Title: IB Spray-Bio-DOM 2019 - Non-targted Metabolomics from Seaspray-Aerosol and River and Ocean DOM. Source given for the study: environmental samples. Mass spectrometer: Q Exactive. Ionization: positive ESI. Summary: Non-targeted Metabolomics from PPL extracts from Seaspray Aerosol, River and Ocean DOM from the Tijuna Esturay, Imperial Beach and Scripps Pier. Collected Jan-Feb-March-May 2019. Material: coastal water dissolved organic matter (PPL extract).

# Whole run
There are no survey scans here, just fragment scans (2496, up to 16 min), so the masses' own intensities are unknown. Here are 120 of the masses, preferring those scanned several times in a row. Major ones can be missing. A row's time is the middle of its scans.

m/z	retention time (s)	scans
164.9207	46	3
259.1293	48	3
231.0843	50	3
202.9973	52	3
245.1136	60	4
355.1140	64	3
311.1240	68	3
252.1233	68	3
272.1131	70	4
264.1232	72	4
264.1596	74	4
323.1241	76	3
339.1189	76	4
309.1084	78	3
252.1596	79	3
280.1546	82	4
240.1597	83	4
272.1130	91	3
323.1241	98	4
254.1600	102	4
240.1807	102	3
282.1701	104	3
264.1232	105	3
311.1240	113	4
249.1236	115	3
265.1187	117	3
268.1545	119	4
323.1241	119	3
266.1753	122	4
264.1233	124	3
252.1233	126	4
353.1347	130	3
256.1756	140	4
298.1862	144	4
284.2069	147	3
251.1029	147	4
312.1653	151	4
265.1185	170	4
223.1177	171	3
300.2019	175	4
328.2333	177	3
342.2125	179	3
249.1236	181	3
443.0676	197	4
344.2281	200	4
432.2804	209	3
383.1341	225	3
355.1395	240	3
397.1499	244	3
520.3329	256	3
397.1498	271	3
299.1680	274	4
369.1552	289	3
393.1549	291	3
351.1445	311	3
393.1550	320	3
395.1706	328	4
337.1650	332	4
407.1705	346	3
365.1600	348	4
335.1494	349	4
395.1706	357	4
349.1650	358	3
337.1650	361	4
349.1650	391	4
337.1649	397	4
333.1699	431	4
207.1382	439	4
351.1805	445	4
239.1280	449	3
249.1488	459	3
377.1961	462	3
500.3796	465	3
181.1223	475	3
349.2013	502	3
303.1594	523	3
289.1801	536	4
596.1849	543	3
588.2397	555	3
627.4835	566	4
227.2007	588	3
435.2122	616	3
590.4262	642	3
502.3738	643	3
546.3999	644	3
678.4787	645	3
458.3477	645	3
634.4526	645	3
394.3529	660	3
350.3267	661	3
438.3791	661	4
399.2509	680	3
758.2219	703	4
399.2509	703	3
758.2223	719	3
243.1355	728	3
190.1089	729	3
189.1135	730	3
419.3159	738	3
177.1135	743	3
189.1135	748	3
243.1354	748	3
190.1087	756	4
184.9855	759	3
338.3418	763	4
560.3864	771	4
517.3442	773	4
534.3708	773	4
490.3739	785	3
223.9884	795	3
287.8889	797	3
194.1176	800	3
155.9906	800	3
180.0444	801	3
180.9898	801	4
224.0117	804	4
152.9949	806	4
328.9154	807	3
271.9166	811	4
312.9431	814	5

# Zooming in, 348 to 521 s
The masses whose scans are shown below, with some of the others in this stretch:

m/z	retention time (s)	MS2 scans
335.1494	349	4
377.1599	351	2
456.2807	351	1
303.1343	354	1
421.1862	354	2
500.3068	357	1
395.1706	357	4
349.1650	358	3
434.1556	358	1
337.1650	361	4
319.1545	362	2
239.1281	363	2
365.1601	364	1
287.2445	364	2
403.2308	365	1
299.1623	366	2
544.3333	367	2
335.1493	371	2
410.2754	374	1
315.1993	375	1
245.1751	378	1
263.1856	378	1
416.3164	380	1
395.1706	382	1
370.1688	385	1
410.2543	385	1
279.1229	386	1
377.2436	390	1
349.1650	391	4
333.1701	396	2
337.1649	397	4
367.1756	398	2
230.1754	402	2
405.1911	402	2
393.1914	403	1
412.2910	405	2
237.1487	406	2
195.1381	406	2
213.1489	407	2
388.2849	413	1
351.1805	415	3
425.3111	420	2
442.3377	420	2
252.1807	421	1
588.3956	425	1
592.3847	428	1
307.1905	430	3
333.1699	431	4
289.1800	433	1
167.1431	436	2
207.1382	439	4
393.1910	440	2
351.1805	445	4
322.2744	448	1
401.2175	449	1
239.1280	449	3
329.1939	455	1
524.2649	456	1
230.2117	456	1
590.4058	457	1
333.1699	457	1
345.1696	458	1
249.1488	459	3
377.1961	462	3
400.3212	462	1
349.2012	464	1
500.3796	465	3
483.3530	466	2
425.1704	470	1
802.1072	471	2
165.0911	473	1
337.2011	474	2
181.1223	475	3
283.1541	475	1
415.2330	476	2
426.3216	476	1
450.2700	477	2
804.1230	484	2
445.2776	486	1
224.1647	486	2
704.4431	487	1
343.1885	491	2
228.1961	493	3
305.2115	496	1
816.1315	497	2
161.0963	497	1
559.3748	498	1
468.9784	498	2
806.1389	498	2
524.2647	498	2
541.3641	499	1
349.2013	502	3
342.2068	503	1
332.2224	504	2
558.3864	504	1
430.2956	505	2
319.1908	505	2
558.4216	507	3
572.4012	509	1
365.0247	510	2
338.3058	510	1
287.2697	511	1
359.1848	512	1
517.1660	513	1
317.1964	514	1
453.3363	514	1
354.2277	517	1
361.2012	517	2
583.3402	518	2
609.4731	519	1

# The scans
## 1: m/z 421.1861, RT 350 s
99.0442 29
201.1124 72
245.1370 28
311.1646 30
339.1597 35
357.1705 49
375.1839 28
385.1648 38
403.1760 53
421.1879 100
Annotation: Likely formula C22H28O8 ([M+H]+, ion C22H29O8+). (p = 0.84).
Possible structures for C22H28O8 [M+H]+ (probability): 0.10 CC1CC12C(=O)C1=C(C(=O)C2O)C2(C)CCCC(C)(CC(=O)O)C2C(O)C1OC=O; 0.90 other
Peak formulas, by exact mass: 421.1879 = C22H29O8+ (precursor); 403.1760 = C22H27O7+ (H2O lost); 385.1648 = C22H25O6+ (2 H2O lost); 357.1705 = C21H25O5+ (CH2O2 + H2O lost); 339.1597 = C21H23O4+; 311.1646 = C20H23O3+ (C2H6O5 lost); 201.1124 = C10H17O4+; 99.0442 = C5H7O2+

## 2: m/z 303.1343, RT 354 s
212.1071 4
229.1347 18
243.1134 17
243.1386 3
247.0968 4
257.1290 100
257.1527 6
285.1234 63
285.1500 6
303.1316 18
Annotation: The ion is C16H19N2O4+. (p = 1.00).
Peak formulas, by exact mass: 303.1316 = C16H19N2O4+ (precursor); 285.1234 = C16H17N2O3+ (H2O lost); 257.1290 = C15H17N2O2+ (CH2O2 lost); 243.1134 = C14H15N2O2+ (C2H4O2 lost); 229.1347 = C14H17N2O+ (C2H2O3 lost); 212.1071 = C14H14NO+ (C2H5NO3 lost)

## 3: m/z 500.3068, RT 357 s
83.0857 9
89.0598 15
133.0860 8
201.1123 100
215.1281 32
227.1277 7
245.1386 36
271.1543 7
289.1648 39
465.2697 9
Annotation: Likely formula C22H42O11 ([M+NH4]+, ion C22H46NO11+). (p = 0.84).
Peak formulas, by exact mass: 465.2697 = C22H41O10+ (H2O + NH3 lost); 271.1543 = C14H23O5+; 245.1386 = C12H21O5+; 227.1277 = C12H19O4+; 215.1281 = C11H19O4+; 201.1123 = C10H17O4+; 133.0860 = C6H13O3+; 89.0598 = C4H9O2+; 83.0857 = C6H11+

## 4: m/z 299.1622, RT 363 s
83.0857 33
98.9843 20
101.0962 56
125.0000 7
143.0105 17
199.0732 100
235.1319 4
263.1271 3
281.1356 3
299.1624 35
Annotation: Level 3: C12H27O6P | [M+H]+ | Bis(2-butoxyethyl) hydrogen phosphate or isomer | CCCCOCCOP(=O)(O)OCCOCCCC.
Peak formulas, by exact mass: 299.1624 = C12H28O6P+ (precursor); 199.0732 = C6H16O5P+ (C6H12O lost); 143.0105 = C2H8O5P+ (C10H20O lost); 101.0962 = C6H13O+ (C6H15O5P lost); 98.9843 = H4O4P+; 83.0857 = C6H11+

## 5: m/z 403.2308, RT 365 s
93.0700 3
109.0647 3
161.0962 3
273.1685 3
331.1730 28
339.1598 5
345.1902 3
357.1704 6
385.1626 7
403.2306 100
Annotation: Likely formula C18H36O8 ([M+Na]+, ion C18H36NaO8+). (p = 0.93). Likely class: Fatty Acyls. This ion alone may not settle the call.
Peak formulas, by exact mass: 403.2306 = C18H36NaO8+ (precursor); 331.1730 = C14H28NaO7+ (C4H8O lost); 273.1685 = C12H26NaO5+ (C6H10O3 lost); 161.0962 = C11H13O+; 109.0647 = C7H9O+; 93.0700 = C7H9+

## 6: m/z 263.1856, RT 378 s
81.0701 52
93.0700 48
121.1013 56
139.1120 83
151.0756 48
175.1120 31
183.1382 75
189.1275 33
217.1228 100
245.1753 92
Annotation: Likely formula C13H26O5 ([M+H]+, ion C13H27O5+). (p = 0.91).
Possible structures for C13H26O5 [M+H]+ (probability): 0.13 O=C(CCCCCCCCO)OCCOCCO (in silico); 0.87 other
Peak formulas, by exact mass: 245.1753 = C13H25O4+ (H2O lost); 183.1382 = C11H19O2+; 175.1120 = C12H15O+; 139.1120 = C9H15O+; 121.1013 = C9H13+; 93.0700 = C7H9+; 81.0701 = C6H9+

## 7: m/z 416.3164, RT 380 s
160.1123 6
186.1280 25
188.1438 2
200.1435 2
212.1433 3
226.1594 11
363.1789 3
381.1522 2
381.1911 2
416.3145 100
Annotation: The ion is C26H42NO3+. (p = 0.91).
Peak formulas, by exact mass: 416.3145 = C26H42NO3+ (precursor); 226.1594 = C16H20N+ (C10H22O3 lost); 212.1433 = C15H18N+; 200.1435 = C14H18N+; 188.1438 = C13H18N+; 186.1280 = C13H16N+; 160.1123 = C11H14N+

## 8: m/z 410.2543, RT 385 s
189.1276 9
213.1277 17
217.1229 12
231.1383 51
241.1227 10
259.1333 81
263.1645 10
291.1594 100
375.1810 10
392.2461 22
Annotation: The ion is C22H36NO6+. (p = 0.98). Likely class: Prenol lipids.
Peak formulas, by exact mass: 291.1594 = C17H23O4+ (C5H13NO2 lost); 263.1645 = C16H23O3+ (C6H13NO3 lost); 231.1383 = C15H19O2+ (C7H17NO4 lost); 217.1229 = C14H17O2+ (C8H19NO4 lost); 213.1277 = C15H17O+; 189.1276 = C13H17O+

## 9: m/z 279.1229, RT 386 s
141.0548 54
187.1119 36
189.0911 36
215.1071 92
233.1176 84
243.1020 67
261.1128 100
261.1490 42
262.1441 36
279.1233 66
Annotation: The ion is C15H19O5+. (p = 1.00).
Peak formulas, by exact mass: 279.1233 = C15H19O5+ (precursor); 261.1128 = C15H17O4+ (H2O lost); 243.1020 = C15H15O3+ (2 H2O lost); 233.1176 = C14H17O3+ (CH2O2 lost); 215.1071 = C14H15O2+ (CH2O2 + H2O lost); 189.0911 = C12H13O2+ (C3H6O3 lost); 187.1119 = C13H15O+ (C2H4O4 lost); 141.0548 = C7H9O3+ (C8H10O2 lost)

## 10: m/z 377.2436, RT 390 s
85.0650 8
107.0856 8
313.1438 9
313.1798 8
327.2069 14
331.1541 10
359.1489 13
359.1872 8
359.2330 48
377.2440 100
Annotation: Likely formula C21H32N2O4 ([M+H]+, ion C21H33N2O4+). (p = 0.85).
Peak formulas, by exact mass: 377.2440 = C21H33N2O4+ (precursor); 359.2330 = C21H31N2O3+ (H2O lost); 327.2069 = C20H27N2O2+; 313.1798 = C20H25O3+; 107.0856 = C8H11+; 85.0650 = C5H9O+

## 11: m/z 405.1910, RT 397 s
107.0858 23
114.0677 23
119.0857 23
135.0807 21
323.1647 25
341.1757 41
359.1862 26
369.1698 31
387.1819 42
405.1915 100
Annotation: Likely formula C22H28O7 ([M+H]+, ion C22H29O7+). (p = 0.93).
Peak formulas, by exact mass: 405.1915 = C22H29O7+ (precursor); 387.1819 = C22H27O6+ (H2O lost); 369.1698 = C22H25O5+ (2 H2O lost); 359.1862 = C21H27O5+ (CH2O2 lost); 341.1757 = C21H25O4+ (CH2O2 + H2O lost); 323.1647 = C21H23O3+; 135.0807 = C9H11O+; 119.0857 = C9H11+; 107.0858 = C8H11+

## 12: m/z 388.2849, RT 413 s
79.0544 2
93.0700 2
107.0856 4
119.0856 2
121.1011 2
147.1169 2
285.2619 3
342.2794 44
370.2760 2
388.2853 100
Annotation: Likely formula C24H37NO3 ([M+H]+, ion C24H38NO3+). (p = 0.86).
Peak formulas, by exact mass: 388.2853 = C24H38NO3+ (precursor); 342.2794 = C23H36NO+ (CH2O2 lost); 147.1169 = C11H15+; 121.1011 = C9H13+; 119.0856 = C9H11+; 107.0856 = C8H11+; 79.0544 = C6H7+

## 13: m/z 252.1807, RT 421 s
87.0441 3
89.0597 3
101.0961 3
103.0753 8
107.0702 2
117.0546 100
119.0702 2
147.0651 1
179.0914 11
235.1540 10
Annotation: The ion is C11H26NO5+. (p = 1.00). Likely class: Carboxylic acids and derivatives.
Peak formulas, by exact mass: 235.1540 = C11H23O5+ (NH3 lost); 179.0914 = C7H15O5+ (C4H11N lost); 117.0546 = C5H9O3+; 103.0753 = C5H11O2+ (C6H15NO3 lost)

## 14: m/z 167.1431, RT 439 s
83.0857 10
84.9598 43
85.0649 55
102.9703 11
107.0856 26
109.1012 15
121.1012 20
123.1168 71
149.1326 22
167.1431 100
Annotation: The ion is C11H19O+. (p = 1.00).
Possible structures for C11H18O [M+H]+ (probability): 0.24 2,6,6-Trimethyl-1-cyclohexene-1-acetaldehyde, CC1=C(CC=O)C(C)(C)CCC1; 0.76 other
Peak formulas, by exact mass: 167.1431 = C11H19O+ (precursor); 149.1326 = C11H17+ (H2O lost); 123.1168 = C9H15+ (C2H4O lost); 121.1012 = C9H13+ (C2H6O lost); 109.1012 = C8H13+ (C3H6O lost); 107.0856 = C8H11+ (C3H8O lost); 85.0649 = C5H9O+ (C6H10 lost); 83.0857 = C6H11+ (C5H8O lost)

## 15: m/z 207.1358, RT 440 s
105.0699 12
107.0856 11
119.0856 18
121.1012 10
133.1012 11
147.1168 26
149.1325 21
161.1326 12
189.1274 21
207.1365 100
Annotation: The ion is C11H20NaO2+. This ion alone may not settle the call. (p = 0.98).
Peak formulas, by exact mass: 207.1365 = C11H20NaO2+ (precursor); 149.1325 = C11H17+; 147.1168 = C11H15+; 133.1012 = C10H13+; 121.1012 = C9H13+; 119.0856 = C9H11+; 107.0856 = C8H11+; 105.0699 = C8H9+

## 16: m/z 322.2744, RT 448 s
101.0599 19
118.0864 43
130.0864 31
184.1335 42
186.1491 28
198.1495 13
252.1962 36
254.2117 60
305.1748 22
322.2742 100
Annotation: The ion is C20H36NO2+. (p = 0.91).
Peak formulas, by exact mass: 322.2742 = C20H36NO2+ (precursor); 254.2117 = C15H28NO2+ (C5H8 lost); 252.1962 = C15H26NO2+ (C5H10 lost); 198.1495 = C11H20NO2+ (C9H16 lost); 186.1491 = C10H20NO2+ (C10H16 lost); 184.1335 = C10H18NO2+ (C10H18 lost); 130.0864 = C6H12NO2+ (C14H24 lost); 118.0864 = C5H12NO2+; 101.0599 = C5H9O2+

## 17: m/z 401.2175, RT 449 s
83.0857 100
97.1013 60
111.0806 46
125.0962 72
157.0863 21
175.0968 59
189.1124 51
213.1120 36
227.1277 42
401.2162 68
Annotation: Tentative composition C20H33O8+. (p = 0.70).
Peak formulas, by exact mass: 401.2162 = C20H33O8+ (precursor); 227.1277 = C12H19O4+ (C8H14O4 lost); 213.1120 = C11H17O4+ (C9H16O4 lost); 189.1124 = C9H17O4+; 175.0968 = C8H15O4+; 157.0863 = C8H13O3+; 125.0962 = C8H13O+; 111.0806 = C7H11O+; 97.1013 = C7H13+; 83.0857 = C6H11+

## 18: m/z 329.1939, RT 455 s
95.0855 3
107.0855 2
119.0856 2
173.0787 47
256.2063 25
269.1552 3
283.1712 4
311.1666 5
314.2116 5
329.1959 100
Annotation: Small ions: 107.0855 C8H11+, 95.0855 C7H11+.

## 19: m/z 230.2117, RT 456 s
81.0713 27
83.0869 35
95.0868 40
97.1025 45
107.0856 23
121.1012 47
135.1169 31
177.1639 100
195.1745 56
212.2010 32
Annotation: Likely formula C13H27NO2 ([M+H]+, ion C13H28NO2+). (p = 0.80). Likely class: Fatty Acyls.
Possible structures for C13H27NO2 [M+H]+ (probability): 0.07 NC(=O)CCCCCCCCCCCCO (in silico); 0.05 13-amino-tridecanoic acid, NCCCCCCCCCCCCC(=O)O; 0.05 12-aminotridecanoic acid, CC(N)CCCCCCCCCCC(=O)O; 0.83 other
Peak formulas, by exact mass: 212.2010 = C13H26NO+ (H2O lost); 195.1745 = C13H23O+ (H2O + NH3 lost); 177.1639 = C13H21+ (2 H2O + NH3 lost); 135.1169 = C10H15+; 121.1012 = C9H13+; 107.0856 = C8H11+

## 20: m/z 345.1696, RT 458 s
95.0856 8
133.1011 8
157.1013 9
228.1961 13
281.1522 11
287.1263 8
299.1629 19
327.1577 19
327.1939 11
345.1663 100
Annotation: Small ions: 157.1013 C12H13+, 133.1011 C10H13+, 95.0856 C7H11+.

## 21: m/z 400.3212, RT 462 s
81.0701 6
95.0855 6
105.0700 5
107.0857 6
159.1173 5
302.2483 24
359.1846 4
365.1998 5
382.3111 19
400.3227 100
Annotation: The ion is C26H42NO2+. (p = 1.00).
Peak formulas, by exact mass: 400.3227 = C26H42NO2+ (precursor); 382.3111 = C26H40NO+ (H2O lost); 302.2483 = C20H32NO+ (C6H10O lost); 159.1173 = C12H15+; 107.0857 = C8H11+; 105.0700 = C8H9+; 95.0855 = C7H11+; 81.0701 = C6H9+

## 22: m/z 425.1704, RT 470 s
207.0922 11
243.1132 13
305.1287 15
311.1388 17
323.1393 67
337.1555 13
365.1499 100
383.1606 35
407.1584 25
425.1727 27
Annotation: Likely formula C23H24N2O6 ([M+H]+, ion C23H25N2O6+). (p = 0.85).
Peak formulas, by exact mass: 425.1727 = C23H25N2O6+ (precursor); 383.1606 = C21H23N2O5+ (C2H2O lost); 365.1499 = C21H21N2O4+ (C2H4O2 lost); 337.1555 = C20H21N2O3+ (C3H4O3 lost); 323.1393 = C19H19N2O3+ (C4H6O3 lost); 311.1388 = C18H19N2O3+ (C5H6O3 lost); 305.1287 = C19H17N2O2+ (C4H8O4 lost); 243.1132 = C14H15N2O2+ (C9H10O4 lost); 207.0922 = C14H11N2+

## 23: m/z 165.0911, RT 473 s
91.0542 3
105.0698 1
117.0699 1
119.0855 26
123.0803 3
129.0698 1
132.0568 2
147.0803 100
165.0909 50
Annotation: The ion is C10H13O2+. (p = 1.00).
Peak formulas, by exact mass: 165.0909 = C10H13O2+ (precursor); 147.0803 = C10H11O+ (H2O lost); 119.0855 = C9H11+ (CH2O2 lost)

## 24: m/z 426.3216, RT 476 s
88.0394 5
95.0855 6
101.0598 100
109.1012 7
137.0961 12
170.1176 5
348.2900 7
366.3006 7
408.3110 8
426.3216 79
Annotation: The ion is C24H44NO5+. (p = 1.00).
Peak formulas, by exact mass: 426.3216 = C24H44NO5+ (precursor); 408.3110 = C24H42NO4+ (H2O lost); 366.3006 = C22H40NO3+ (C2H4O2 lost); 348.2900 = C22H38NO2+ (C2H6O3 lost); 170.1176 = C9H16NO2+; 137.0961 = C9H13O+; 109.1012 = C8H13+; 101.0598 = C5H9O2+; 95.0855 = C7H11+; 88.0394 = C3H6NO2+

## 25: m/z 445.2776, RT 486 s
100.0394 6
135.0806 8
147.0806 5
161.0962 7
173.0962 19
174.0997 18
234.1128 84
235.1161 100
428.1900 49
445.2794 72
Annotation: Tentative composition C21H42NaO8+. This ion alone may not settle the call.

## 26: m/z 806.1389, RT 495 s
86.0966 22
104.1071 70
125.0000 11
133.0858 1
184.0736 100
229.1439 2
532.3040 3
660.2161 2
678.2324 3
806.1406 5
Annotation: Small ions: 104.1071 C5H14NO+, 86.0966 C5H12N+. Often a marker: 104.1071 (choline); isomers are possible.

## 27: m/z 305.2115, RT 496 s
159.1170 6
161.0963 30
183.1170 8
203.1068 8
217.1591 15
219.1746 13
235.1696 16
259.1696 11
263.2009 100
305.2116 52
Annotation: The ion is C19H29O3+. (p = 0.99).
Peak formulas, by exact mass: 305.2116 = C19H29O3+ (precursor); 263.2009 = C17H27O2+ (C2H2O lost); 259.1696 = C17H23O2+ (C2H6O lost); 235.1696 = C15H23O2+ (C4H6O lost); 219.1746 = C15H23O+ (C4H6O2 lost); 217.1591 = C15H21O+ (C4H8O2 lost); 203.1068 = C13H15O2+ (C6H14O lost); 161.0963 = C11H13O+ (C8H16O2 lost); 159.1170 = C12H15+ (C7H14O3 lost)

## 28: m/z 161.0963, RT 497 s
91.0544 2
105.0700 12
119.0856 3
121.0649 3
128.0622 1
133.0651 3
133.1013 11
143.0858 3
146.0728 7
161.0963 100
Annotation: The ion is C11H13O+. (p = 1.00).
Peak formulas, by exact mass: 161.0963 = C11H13O+ (precursor); 146.0728 = C10H10O+•; 143.0858 = C11H11+ (H2O lost); 133.1013 = C10H13+ (CO lost); 133.0651 = C9H9O+ (C2H4 lost); 128.0622 = C10H8+•; 121.0649 = C8H9O+ (C3H4 lost); 119.0856 = C9H11+ (C2H2O lost); 105.0700 = C8H9+ (C3H4O lost); 91.0544 = C7H7+ (C4H6O lost)

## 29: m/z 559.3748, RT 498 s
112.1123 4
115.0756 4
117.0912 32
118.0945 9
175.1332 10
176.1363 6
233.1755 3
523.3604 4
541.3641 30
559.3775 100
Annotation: Tentative composition C32H51N2O6+. This scan alone may not settle the call. (p = 0.70).
Peak formulas, by exact mass: 559.3775 = C32H51N2O6+ (precursor); 541.3641 = C32H49N2O5+ (H2O lost); 233.1755 = C12H25O4+; 175.1332 = C9H19O3+; 117.0912 = C6H13O2+; 115.0756 = C6H11O2+; 112.1123 = C7H14N+

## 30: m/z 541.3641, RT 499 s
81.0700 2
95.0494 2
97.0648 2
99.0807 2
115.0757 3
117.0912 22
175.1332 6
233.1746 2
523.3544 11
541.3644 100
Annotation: Tentative composition C32H49N2O5+. (p = 0.82).
Peak formulas, by exact mass: 541.3644 = C32H49N2O5+ (precursor); 523.3544 = C32H47N2O4+ (H2O lost); 233.1746 = C12H25O4+; 175.1332 = C9H19O3+; 117.0912 = C6H13O2+; 115.0757 = C6H11O2+; 99.0807 = C6H11O+; 97.0648 = C6H9O+; 95.0494 = C6H7O+; 81.0700 = C6H9+

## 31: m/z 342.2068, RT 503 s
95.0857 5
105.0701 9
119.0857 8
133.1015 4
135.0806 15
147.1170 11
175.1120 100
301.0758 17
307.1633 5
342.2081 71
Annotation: Likely formula C21H24O3 ([M+NH4]+, ion C21H28NO3+). (p = 0.95).
Peak formulas, by exact mass: 342.2081 = C21H28NO3+ (precursor); 175.1120 = C12H15O+ (C9H13NO2 lost); 147.1170 = C11H15+ (C10H13NO3 lost); 135.0806 = C9H11O+; 133.1015 = C10H13+; 119.0857 = C9H11+; 105.0701 = C8H9+; 95.0857 = C7H11+

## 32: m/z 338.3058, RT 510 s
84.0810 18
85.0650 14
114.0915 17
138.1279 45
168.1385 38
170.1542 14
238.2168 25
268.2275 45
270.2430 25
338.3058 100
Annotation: The ion is C21H40NO2+. (p = 0.98).
Peak formulas, by exact mass: 338.3058 = C21H40NO2+ (precursor); 270.2430 = C16H32NO2+ (C5H8 lost); 268.2275 = C16H30NO2+ (C5H10 lost); 238.2168 = C15H28NO+ (C6H12O lost); 170.1542 = C10H20NO+ (C11H20O lost); 168.1385 = C10H18NO+ (C11H22O lost); 138.1279 = C9H16N+; 114.0915 = C6H12NO+; 85.0650 = C5H9O+; 84.0810 = C5H10N+

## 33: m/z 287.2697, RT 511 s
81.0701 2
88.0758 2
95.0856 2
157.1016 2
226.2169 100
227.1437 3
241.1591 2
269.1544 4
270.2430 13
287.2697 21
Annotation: Likely formula C16H34N2O2 ([M+H]+, ion C16H35N2O2+). (p = 0.97).
Possible structures for C16H34N2O2 [M+H]+ (probability): 0.46 N-[2-(2-hydroxyethylamino)ethyl]dodecanamide, CCCCCCCCCCCC(=O)NCCNCCO; 0.54 other
Peak formulas, by exact mass: 287.2697 = C16H35N2O2+ (precursor); 270.2430 = C16H32NO2+ (NH3 lost); 226.2169 = C14H28NO+ (C2H7NO lost)

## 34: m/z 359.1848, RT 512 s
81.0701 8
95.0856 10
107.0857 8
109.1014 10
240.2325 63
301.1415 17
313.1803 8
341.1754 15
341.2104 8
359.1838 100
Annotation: Tentative composition C21H27O5+. This scan alone may not settle the call. (p = 0.83).
Peak formulas, by exact mass: 359.1838 = C21H27O5+ (precursor); 341.1754 = C21H25O4+ (H2O lost); 313.1803 = C20H25O3+ (CH2O2 lost); 109.1014 = C8H13+; 107.0857 = C8H11+; 95.0856 = C7H11+; 81.0701 = C6H9+

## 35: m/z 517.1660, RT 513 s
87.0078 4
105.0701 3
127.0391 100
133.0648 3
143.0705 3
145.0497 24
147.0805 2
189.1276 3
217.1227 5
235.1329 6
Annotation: Small ions: 145.0497 C6H9O4+, 127.0391 C6H7O3+. Tentative formulas, best first: C21H29N2O13+, score 0.47; C33H25O6+, score 0.09; C17H35NaO14P+, score 0.08.

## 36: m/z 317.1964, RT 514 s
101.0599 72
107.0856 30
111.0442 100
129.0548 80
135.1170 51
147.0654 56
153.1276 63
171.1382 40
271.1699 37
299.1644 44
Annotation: Likely formula C16H28O6 ([M+H]+, ion C16H29O6+). (p = 0.95).
Peak formulas, by exact mass: 171.1382 = C10H19O2+ (C6H10O4 lost); 153.1276 = C10H17O+ (C6H12O5 lost); 147.0654 = C6H11O4+ (C10H18O2 lost); 135.1170 = C10H15+ (C6H14O6 lost); 129.0548 = C6H9O3+ (C10H20O3 lost); 111.0442 = C6H7O2+; 107.0856 = C8H11+; 101.0599 = C5H9O2+

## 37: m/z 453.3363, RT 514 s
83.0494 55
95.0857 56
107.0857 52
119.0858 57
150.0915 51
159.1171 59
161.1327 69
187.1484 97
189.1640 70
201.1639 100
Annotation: The ion is C30H45O3+. (p = 1.00). Likely class: Prenol lipids.
Peak formulas, by exact mass: 201.1639 = C15H21+; 189.1640 = C14H21+; 187.1484 = C14H19+; 161.1327 = C12H17+; 159.1171 = C12H15+; 119.0858 = C9H11+; 107.0857 = C8H11+; 95.0857 = C7H11+; 83.0494 = C5H7O+

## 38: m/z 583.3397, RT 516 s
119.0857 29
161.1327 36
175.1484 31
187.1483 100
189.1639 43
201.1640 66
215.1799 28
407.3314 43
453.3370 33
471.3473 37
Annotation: Tentative formulas, best first: C31H52O8P+, score 0.56; C36H48NaO5+, score 0.09. Top candidate: [M+H]+ of C31H51O8P. If C31H52O8P+: peaks explained: 471.3473 C30H47O4+, 453.3370 C30H45O3+, 407.3314 C29H43O+, 215.1799 C16H23+, 201.1640 C15H21+, 189.1639 C14H21+, 187.1483 C14H19+, 175.1484 C13H19+, 161.1327 C12H17+, 119.0857 C9H11+.

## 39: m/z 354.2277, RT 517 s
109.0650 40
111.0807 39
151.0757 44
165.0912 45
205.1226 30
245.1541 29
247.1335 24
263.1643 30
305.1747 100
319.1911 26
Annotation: Likely formula C19H28O5 ([M+NH4]+, ion C19H32NO5+). (p = 0.98).
Peak formulas, by exact mass: 319.1911 = C19H27O4+ (H2O + NH3 lost); 305.1747 = C18H25O4+; 263.1643 = C16H23O3+ (C3H9NO2 lost); 245.1541 = C16H21O2+; 205.1226 = C13H17O2+ (C6H15NO3 lost); 165.0912 = C10H13O2+ (C9H19NO3 lost); 151.0757 = C9H11O2+; 111.0807 = C7H11O+; 109.0650 = C7H9O+

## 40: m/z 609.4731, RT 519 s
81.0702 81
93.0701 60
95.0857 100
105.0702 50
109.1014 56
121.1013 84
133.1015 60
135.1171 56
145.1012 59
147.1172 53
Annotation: Tentative composition C36H65O7+. (p = 0.55).
Peak formulas, by exact mass: 147.1172 = C11H15+; 145.1012 = C11H13+; 135.1171 = C10H15+; 133.1015 = C10H13+; 121.1013 = C9H13+; 109.1014 = C8H13+; 105.0702 = C8H9+; 95.0857 = C7H11+; 93.0701 = C7H9+; 81.0702 = C6H9+

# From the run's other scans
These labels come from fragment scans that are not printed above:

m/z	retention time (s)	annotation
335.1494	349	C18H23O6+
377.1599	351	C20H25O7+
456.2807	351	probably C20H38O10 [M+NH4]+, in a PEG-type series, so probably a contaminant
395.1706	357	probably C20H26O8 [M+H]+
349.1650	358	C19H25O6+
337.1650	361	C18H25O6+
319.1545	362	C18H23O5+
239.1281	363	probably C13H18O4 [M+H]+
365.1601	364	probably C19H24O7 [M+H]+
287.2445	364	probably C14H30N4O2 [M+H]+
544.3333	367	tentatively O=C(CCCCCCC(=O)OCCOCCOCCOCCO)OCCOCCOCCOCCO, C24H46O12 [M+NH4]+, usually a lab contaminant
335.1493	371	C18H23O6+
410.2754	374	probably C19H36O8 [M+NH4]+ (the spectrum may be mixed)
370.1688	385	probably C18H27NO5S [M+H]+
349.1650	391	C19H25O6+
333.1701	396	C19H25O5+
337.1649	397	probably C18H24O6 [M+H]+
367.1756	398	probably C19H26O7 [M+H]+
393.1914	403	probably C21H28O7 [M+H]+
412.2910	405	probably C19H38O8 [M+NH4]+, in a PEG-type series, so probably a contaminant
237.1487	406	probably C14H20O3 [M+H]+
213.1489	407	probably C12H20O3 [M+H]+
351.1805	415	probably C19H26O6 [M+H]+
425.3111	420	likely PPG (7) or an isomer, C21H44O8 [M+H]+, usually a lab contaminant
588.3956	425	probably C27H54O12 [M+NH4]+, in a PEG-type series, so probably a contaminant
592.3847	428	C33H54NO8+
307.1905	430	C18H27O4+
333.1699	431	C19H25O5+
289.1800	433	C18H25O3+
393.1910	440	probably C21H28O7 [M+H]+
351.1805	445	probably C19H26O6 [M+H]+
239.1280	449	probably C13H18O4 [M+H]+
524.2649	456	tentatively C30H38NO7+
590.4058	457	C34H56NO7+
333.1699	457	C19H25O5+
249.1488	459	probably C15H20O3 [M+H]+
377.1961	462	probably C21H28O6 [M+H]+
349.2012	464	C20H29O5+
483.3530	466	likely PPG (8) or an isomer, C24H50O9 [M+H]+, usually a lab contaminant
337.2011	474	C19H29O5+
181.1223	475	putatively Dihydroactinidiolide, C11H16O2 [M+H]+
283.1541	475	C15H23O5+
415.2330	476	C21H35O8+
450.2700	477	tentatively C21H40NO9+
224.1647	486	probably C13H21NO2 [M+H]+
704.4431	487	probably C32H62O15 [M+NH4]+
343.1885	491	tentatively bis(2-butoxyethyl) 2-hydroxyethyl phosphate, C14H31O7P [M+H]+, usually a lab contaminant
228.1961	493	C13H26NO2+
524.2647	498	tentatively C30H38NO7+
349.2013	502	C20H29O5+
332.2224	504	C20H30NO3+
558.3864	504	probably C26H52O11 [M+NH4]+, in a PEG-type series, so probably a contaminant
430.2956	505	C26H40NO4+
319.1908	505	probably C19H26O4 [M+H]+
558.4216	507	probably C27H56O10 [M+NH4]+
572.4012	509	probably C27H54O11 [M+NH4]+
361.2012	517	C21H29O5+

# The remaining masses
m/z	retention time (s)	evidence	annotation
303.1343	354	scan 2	C16H19N2O4+
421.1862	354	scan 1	probably C22H28O8 [M+H]+
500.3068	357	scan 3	probably C22H42O11 [M+NH4]+, in a PEG-type series, so probably a contaminant
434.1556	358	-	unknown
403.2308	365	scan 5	probably C18H36O8 [M+Na]+
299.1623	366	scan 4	tentatively Bis(2-butoxyethyl) hydrogen phosphate or an isomer, C12H27O6P [M+H]+, usually a lab contaminant
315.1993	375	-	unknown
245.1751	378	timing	probably [M+H-H2O]+ of the molecule that gives 263.1856 (C13H26O5)
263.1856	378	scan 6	probably C13H26O5 [M+H]+
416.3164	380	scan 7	C26H42NO3+
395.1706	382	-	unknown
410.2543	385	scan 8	C22H36NO6+
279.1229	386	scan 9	C15H19O5+
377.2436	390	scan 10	probably C21H32N2O4 [M+H]+
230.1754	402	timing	probably [M+NH4]+ of the molecule that gives 213.1489 (C12H20O3)
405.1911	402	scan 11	probably C22H28O7 [M+H]+
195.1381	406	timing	probably [M+H-H2O]+ of the molecule that gives 213.1489 (C12H20O3)
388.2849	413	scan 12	probably C24H37NO3 [M+H]+
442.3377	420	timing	probably [M+NH4]+ of the molecule that gives 425.3111 (likely PPG (7) or an isomer), usually a lab contaminant
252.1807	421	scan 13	C11H26NO5+
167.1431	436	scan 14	C11H19O+
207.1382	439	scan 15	probably C11H20NaO2+
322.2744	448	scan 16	C20H36NO2+
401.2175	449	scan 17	tentatively C20H33O8+
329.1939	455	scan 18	unknown
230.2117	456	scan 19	probably C13H27NO2 [M+H]+
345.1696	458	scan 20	unknown
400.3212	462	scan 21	C26H42NO2+
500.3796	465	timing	probably [M+NH4]+ of the molecule that gives 483.3530 (likely PPG (8) or an isomer), usually a lab contaminant
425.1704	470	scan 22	probably C23H24N2O6 [M+H]+
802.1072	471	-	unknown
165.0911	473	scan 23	C10H13O2+
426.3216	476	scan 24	C24H44NO5+
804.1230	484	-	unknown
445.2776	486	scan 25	tentatively C21H42NaO8+
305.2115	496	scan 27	C19H29O3+
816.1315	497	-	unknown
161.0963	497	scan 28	C11H13O+
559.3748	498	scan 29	tentatively C32H51N2O6+
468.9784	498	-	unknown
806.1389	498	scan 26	unknown
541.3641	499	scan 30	tentatively C32H49N2O5+
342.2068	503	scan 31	probably C21H24O3 [M+NH4]+
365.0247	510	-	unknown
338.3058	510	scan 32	C21H40NO2+
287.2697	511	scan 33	probably C16H34N2O2 [M+H]+
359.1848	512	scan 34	tentatively C21H27O5+
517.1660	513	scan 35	unknown
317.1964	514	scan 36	probably C16H28O6 [M+H]+
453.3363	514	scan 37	C30H45O3+
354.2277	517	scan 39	probably C19H28O5 [M+NH4]+
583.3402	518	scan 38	unknown
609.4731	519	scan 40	tentatively C36H65O7+

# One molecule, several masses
- At 378 s, 2 masses probably come from one molecule, C13H26O5: 263.1856 [M+H]+ and 245.1751 [M+H-H2O]+.
- At 407 s, 3 masses probably come from one molecule, C12H20O3: 213.1489 [M+H]+, 230.1754 [M+NH4]+ and 195.1381 [M+H-H2O]+.
- At 420 s, 2 masses probably come from one molecule, likely PPG (7) or an isomer (C21H44O8), usually a lab contaminant: 425.3111 [M+H]+ and 442.3377 [M+NH4]+.
- At 466 s, 2 masses probably come from one molecule, likely PPG (8) or an isomer (C24H50O9), usually a lab contaminant: 483.3530 [M+H]+ and 500.3796 [M+NH4]+.